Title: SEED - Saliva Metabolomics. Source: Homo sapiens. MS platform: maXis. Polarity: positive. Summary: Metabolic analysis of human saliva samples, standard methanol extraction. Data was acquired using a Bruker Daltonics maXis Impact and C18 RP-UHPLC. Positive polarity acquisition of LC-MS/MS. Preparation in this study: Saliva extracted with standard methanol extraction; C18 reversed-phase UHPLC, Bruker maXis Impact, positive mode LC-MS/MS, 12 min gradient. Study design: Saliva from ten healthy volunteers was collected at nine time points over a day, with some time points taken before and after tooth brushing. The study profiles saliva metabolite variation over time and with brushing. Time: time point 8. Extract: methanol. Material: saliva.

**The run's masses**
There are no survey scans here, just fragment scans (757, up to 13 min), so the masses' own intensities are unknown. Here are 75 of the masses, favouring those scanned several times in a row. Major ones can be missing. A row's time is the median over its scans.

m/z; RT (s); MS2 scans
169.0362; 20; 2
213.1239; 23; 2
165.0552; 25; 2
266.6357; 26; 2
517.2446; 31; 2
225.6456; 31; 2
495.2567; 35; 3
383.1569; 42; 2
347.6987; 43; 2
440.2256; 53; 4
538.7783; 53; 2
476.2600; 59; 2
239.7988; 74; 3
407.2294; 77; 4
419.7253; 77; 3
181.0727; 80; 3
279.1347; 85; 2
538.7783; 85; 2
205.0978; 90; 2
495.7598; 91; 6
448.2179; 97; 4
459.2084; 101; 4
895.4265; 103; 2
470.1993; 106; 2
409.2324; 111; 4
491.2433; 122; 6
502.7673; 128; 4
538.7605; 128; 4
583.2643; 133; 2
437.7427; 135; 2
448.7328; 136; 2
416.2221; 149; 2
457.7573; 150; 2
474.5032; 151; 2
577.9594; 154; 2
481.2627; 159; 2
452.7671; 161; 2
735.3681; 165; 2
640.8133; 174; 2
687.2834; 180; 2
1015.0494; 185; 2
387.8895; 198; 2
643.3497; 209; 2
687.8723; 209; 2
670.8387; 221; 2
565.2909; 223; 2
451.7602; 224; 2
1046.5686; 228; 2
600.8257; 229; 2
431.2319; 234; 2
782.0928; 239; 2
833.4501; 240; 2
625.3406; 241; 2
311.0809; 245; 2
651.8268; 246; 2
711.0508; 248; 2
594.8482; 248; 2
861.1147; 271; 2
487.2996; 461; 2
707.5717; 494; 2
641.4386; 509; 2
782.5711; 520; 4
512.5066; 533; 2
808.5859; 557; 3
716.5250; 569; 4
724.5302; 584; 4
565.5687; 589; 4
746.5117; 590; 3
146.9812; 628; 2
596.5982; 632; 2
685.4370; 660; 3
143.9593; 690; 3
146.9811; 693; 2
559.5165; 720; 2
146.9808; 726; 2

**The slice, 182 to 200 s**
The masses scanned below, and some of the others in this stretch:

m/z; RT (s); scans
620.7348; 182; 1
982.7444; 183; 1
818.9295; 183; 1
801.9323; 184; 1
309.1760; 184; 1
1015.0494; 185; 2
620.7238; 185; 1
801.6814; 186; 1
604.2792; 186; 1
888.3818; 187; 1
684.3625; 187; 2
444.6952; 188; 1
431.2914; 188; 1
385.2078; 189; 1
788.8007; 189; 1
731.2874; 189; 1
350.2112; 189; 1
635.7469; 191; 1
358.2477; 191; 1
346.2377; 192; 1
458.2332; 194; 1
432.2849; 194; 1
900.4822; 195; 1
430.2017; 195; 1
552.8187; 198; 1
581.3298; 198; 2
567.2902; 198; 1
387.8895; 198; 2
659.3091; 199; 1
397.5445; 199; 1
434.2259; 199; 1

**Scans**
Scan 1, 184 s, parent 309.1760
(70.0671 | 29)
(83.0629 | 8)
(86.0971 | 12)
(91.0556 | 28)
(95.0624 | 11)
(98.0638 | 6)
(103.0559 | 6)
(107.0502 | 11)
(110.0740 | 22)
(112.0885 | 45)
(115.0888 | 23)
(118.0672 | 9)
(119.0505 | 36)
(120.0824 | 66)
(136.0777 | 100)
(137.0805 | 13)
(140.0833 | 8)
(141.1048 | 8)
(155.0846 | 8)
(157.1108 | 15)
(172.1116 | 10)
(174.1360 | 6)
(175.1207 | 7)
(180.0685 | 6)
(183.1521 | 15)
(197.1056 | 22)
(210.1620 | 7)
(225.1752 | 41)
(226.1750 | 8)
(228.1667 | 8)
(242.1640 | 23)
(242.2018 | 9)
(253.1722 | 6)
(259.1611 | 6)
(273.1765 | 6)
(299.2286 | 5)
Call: Small ions: 120.0824 C8H10N+, 107.0502 C7H7O+, 103.0559 C8H7+, 91.0556 C7H7+, 86.0971 C5H12N+. Possible markers: 120.0824 (phenylalanine immonium), 91.0556 (benzyl or tropylium).

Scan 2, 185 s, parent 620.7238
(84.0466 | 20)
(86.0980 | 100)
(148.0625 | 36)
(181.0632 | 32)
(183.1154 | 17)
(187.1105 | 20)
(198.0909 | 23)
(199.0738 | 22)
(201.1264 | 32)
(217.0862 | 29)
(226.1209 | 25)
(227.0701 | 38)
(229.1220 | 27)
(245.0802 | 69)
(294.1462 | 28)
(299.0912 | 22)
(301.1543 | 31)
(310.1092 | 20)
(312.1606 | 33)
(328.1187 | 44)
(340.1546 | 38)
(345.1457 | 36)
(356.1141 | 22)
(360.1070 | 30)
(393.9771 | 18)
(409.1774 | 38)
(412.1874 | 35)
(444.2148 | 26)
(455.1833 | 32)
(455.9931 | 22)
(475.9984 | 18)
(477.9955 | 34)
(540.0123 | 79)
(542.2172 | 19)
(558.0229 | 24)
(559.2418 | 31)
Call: Reads as inorganic or metal-containing ion. This scan alone may not settle the call.

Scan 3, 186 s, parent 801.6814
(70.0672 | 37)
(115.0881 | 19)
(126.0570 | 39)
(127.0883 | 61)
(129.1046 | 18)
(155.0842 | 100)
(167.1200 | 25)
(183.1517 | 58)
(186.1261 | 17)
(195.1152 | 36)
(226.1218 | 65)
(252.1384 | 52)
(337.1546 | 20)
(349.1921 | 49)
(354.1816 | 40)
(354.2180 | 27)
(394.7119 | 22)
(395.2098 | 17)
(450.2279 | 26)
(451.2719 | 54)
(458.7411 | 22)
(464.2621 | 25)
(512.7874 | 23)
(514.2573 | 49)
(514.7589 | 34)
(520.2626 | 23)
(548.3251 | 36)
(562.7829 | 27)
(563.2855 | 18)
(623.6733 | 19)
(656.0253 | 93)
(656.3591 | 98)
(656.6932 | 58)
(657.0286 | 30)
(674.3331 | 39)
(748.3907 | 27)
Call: Small ions: 167.1200 C9H15N2O+, 127.0883 C6H11N2O+, 115.0881 C5H11N2O+.

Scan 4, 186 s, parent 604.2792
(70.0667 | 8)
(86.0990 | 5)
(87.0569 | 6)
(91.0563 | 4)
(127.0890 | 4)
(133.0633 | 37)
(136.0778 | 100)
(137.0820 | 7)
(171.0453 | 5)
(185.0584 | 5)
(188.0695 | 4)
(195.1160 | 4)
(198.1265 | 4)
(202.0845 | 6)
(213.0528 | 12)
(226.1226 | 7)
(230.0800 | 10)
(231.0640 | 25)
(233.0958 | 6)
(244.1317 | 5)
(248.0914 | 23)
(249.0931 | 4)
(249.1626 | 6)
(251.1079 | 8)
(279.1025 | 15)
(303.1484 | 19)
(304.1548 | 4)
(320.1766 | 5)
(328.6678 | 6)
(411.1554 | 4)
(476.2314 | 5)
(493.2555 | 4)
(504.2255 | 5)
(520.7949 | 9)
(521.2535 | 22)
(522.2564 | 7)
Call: Small ions: 87.0569 C3H7N2O+, 70.0667 C4H8N+.

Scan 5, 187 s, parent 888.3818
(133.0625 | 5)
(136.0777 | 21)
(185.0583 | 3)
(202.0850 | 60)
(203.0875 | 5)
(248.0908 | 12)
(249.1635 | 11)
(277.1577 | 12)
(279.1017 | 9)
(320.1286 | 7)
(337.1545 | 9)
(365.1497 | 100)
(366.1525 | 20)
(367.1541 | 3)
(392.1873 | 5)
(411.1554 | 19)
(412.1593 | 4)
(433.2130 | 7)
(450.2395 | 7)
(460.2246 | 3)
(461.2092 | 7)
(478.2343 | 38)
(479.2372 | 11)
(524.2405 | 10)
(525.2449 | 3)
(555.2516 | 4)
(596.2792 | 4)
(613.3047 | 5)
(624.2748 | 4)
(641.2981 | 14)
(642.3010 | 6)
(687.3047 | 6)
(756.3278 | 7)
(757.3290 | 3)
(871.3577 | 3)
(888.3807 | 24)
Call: Likely formula C39H53N9O15 ([M+H]+, ion C39H54N9O15+).
Candidates for C39H53N9O15 [M+H]+, with the chance of each: CC(C)CC(NC(=O)C(Cc1ccc(O)cc1)NC(=O)C(CC(N)=O)NC(=O)C(N)CO)C(=O)NC(Cc1ccc(O)cc1)C(=O)NC(CC(=O)O)C(=O)NC(CC(N)=O)C(=O)O (in silico) (0.15); none of these (0.85)
Peaks: 888.3807 precursor; 277.1577 C15H21N2O3+; 249.1635 C19H21+; 248.0908 C9H10N7O2+; 202.0850 C8H8N7+; 133.0625 C4H9N2O3+

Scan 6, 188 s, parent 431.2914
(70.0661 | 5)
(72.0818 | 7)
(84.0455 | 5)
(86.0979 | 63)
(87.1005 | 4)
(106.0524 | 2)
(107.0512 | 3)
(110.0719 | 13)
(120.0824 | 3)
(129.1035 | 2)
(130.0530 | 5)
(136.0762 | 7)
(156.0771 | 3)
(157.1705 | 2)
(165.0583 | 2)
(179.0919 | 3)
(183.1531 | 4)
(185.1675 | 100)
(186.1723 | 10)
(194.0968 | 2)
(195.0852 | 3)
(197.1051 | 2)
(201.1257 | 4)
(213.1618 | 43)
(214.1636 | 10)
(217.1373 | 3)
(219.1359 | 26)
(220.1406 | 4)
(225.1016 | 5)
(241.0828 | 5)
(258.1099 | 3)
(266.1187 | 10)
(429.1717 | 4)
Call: Best ion formula, uncertain: C20H39N4O6+. This scan alone may not settle the call.
Peaks: 219.1359 C9H19N2O4+; 213.1618 C11H21N2O2+; 201.1257 C9H17N2O3+; 136.0762 C8H10NO+; 110.0719 C5H8N3+; 86.0979 C5H12N+; 84.0455 C4H6NO+; 72.0818 C4H10N+; 70.0661 C4H8N+

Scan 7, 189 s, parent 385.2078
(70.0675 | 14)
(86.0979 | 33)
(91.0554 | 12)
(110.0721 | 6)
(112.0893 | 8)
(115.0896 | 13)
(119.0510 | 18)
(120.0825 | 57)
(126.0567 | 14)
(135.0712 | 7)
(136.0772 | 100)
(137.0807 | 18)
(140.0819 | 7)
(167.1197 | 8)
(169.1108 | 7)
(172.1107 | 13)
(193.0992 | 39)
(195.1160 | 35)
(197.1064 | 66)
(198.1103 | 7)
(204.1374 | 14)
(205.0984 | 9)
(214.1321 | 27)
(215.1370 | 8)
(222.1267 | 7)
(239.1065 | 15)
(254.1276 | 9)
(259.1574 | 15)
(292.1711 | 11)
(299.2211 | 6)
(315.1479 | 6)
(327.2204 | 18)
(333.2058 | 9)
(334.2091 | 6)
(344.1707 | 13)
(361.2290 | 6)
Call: Small ions: 167.1197 C9H15N2O+, 136.0772 C8H10NO+, 126.0567 C6H8NO2+, 120.0825 C8H10N+, 91.0554 C7H7+, 86.0979 C5H12N+. Possible markers: 136.0772 (tyrosine immonium), 120.0825 (phenylalanine immonium), 86.0979 (leucine or isoleucine immonium).

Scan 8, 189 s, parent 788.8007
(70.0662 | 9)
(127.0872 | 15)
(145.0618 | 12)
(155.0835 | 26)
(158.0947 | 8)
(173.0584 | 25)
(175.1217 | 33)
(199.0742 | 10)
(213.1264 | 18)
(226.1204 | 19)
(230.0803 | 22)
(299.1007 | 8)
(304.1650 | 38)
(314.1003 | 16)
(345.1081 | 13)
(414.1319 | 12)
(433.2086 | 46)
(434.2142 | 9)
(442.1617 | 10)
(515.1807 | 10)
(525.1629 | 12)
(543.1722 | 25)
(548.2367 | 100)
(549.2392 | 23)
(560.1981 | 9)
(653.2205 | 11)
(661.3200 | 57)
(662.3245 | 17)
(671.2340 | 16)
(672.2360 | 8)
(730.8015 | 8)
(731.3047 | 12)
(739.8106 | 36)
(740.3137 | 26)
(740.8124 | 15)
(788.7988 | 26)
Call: Small ions: 70.0662 C4H8N+.

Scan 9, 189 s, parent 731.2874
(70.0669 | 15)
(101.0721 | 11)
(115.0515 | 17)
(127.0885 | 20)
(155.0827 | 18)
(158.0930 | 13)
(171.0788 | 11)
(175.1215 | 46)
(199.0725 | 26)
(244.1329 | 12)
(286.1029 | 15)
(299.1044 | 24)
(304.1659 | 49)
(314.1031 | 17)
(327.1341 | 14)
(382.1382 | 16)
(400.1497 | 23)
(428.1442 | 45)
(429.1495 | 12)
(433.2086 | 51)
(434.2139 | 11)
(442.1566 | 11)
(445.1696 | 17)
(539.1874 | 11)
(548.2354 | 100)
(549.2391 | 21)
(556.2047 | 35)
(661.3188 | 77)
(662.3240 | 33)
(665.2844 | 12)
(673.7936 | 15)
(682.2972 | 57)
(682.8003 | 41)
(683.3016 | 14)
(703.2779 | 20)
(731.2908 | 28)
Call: Small ions: 101.0721 C4H9N2O+.

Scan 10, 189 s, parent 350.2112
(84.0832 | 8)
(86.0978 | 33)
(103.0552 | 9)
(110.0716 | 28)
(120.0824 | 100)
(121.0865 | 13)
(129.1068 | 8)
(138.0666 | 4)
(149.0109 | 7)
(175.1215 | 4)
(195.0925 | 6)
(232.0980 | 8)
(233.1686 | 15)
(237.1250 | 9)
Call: Likely formula C18H27N3O4 ([M+H]+, ion C18H28N3O4+). This scan alone may not settle the call.
Candidates for C18H27N3O4 [M+H]+, with the chance of each: Phe-Leu-Ala, CC(C)CC(NC(=O)C(N)Cc1ccccc1)C(=O)NC(C)C(=O)O (0.10); Phe-Ala-Ile, CCC(C)C(NC(=O)C(C)NC(=O)C(N)Cc1ccccc1)C(=O)O (0.05); Phe-Ile-Ala, CCC(C)C(NC(=O)C(N)Cc1ccccc1)C(=O)NC(C)C(=O)O (0.04); none of these (0.81)
Peaks: 237.1250 C12H17N2O3+ loss of C6H11NO; 232.0980 C13H14NO3+ loss of C5H14N2O; 138.0666 C6H8N3O+; 120.0824 C8H10N+; 110.0716 C5H8N3+; 103.0552 C8H7+; 86.0978 C5H12N+

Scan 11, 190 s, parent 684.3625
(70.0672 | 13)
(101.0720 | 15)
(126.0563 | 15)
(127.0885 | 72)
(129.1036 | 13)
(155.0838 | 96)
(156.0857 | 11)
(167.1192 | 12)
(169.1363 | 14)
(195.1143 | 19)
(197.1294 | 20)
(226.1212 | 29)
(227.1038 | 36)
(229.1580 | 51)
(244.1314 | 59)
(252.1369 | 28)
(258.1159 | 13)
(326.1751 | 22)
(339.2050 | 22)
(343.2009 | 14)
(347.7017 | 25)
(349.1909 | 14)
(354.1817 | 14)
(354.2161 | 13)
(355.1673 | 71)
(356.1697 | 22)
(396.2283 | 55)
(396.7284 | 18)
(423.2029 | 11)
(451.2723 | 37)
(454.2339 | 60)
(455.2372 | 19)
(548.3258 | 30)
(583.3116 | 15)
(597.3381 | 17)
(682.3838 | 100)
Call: Small ions: 129.1036 C6H13N2O+, 126.0563 C6H8NO2+, 101.0720 C4H9N2O+.

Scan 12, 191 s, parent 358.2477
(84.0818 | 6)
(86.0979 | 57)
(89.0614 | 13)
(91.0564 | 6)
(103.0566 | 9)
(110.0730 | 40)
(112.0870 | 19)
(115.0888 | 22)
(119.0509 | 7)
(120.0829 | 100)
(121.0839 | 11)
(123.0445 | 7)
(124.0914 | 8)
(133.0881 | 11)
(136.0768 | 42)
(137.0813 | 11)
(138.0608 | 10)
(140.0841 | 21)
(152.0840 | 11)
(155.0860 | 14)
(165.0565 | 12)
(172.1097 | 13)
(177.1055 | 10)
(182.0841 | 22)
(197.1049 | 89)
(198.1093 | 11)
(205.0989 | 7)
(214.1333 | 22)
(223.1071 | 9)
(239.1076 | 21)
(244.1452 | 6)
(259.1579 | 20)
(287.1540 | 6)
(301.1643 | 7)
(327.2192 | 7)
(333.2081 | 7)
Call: Small ions: 112.0870 C5H10N3+, 86.0979 C5H12N+, 84.0818 C5H10N+. Possible markers: 86.0979 (leucine or isoleucine immonium).

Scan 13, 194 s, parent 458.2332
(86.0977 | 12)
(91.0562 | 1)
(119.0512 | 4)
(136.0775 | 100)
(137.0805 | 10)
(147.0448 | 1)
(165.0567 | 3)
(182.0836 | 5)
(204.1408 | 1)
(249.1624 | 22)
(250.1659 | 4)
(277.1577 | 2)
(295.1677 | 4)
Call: Best ion formula, uncertain: C24H32N3O6+. This scan alone may not settle the call.
Candidates for C24H31N3O6 [M+H]+, with the chance of each: Tyr-Leu-Tyr, CC(C)CC(NC(=O)C(N)Cc1ccc(O)cc1)C(=O)NC(Cc1ccc(O)cc1)C(=O)O (0.24); none of these (0.76)
Peaks: 249.1624 C14H21N2O2+; 136.0775 C8H10NO+; 86.0977 C5H12N+

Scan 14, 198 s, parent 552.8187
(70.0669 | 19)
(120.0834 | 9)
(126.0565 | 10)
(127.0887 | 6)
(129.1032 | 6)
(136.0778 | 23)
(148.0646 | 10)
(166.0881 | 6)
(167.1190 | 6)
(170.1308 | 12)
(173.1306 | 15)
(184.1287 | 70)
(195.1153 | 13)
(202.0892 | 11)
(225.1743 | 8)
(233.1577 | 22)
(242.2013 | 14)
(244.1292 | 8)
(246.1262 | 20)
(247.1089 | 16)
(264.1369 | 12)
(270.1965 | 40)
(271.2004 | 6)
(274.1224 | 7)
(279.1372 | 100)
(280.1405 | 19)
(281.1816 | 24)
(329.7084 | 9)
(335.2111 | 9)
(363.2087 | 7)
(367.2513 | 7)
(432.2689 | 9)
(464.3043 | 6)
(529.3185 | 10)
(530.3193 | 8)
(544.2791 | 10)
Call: Small ions: 166.0881 C9H12NO2+, 126.0565 C6H8NO2+.

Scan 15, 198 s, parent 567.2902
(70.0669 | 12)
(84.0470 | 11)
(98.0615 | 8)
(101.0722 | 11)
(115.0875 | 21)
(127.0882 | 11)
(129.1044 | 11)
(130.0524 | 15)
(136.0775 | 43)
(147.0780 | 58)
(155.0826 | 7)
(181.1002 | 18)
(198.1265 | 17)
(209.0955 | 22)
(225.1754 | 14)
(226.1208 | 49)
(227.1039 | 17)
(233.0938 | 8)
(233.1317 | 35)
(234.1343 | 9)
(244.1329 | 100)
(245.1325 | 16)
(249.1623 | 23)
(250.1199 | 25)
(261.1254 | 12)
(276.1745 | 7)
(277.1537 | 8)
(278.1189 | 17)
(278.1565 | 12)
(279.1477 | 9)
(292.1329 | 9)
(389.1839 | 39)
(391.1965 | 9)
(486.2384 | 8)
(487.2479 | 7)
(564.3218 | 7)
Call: Small ions: 136.0775 C8H10NO+, 127.0882 C6H11N2O+, 115.0875 C5H11N2O+, 101.0722 C4H9N2O+, 98.0615 C5H8NO+. Possible markers: 136.0775 (tyrosine immonium).

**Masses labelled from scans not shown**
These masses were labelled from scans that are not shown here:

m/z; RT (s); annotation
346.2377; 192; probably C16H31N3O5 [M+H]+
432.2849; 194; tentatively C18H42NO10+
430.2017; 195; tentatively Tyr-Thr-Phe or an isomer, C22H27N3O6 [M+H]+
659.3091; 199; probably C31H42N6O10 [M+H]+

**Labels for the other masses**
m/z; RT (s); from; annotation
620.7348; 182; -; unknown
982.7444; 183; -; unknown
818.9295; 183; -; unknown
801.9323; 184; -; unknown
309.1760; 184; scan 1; unknown
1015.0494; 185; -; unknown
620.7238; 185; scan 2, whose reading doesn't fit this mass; unknown
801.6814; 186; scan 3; unknown
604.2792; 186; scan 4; unknown
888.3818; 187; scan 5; probably C39H53N9O15 [M+H]+
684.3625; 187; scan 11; unknown
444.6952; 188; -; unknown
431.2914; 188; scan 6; tentatively C20H39N4O6+
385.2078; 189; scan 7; unknown
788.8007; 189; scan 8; unknown
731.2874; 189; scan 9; unknown
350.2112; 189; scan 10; probably C18H27N3O4 [M+H]+
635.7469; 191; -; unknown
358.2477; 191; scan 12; unknown
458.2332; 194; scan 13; tentatively C24H32N3O6+
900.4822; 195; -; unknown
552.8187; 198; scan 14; unknown
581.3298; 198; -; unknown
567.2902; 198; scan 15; unknown
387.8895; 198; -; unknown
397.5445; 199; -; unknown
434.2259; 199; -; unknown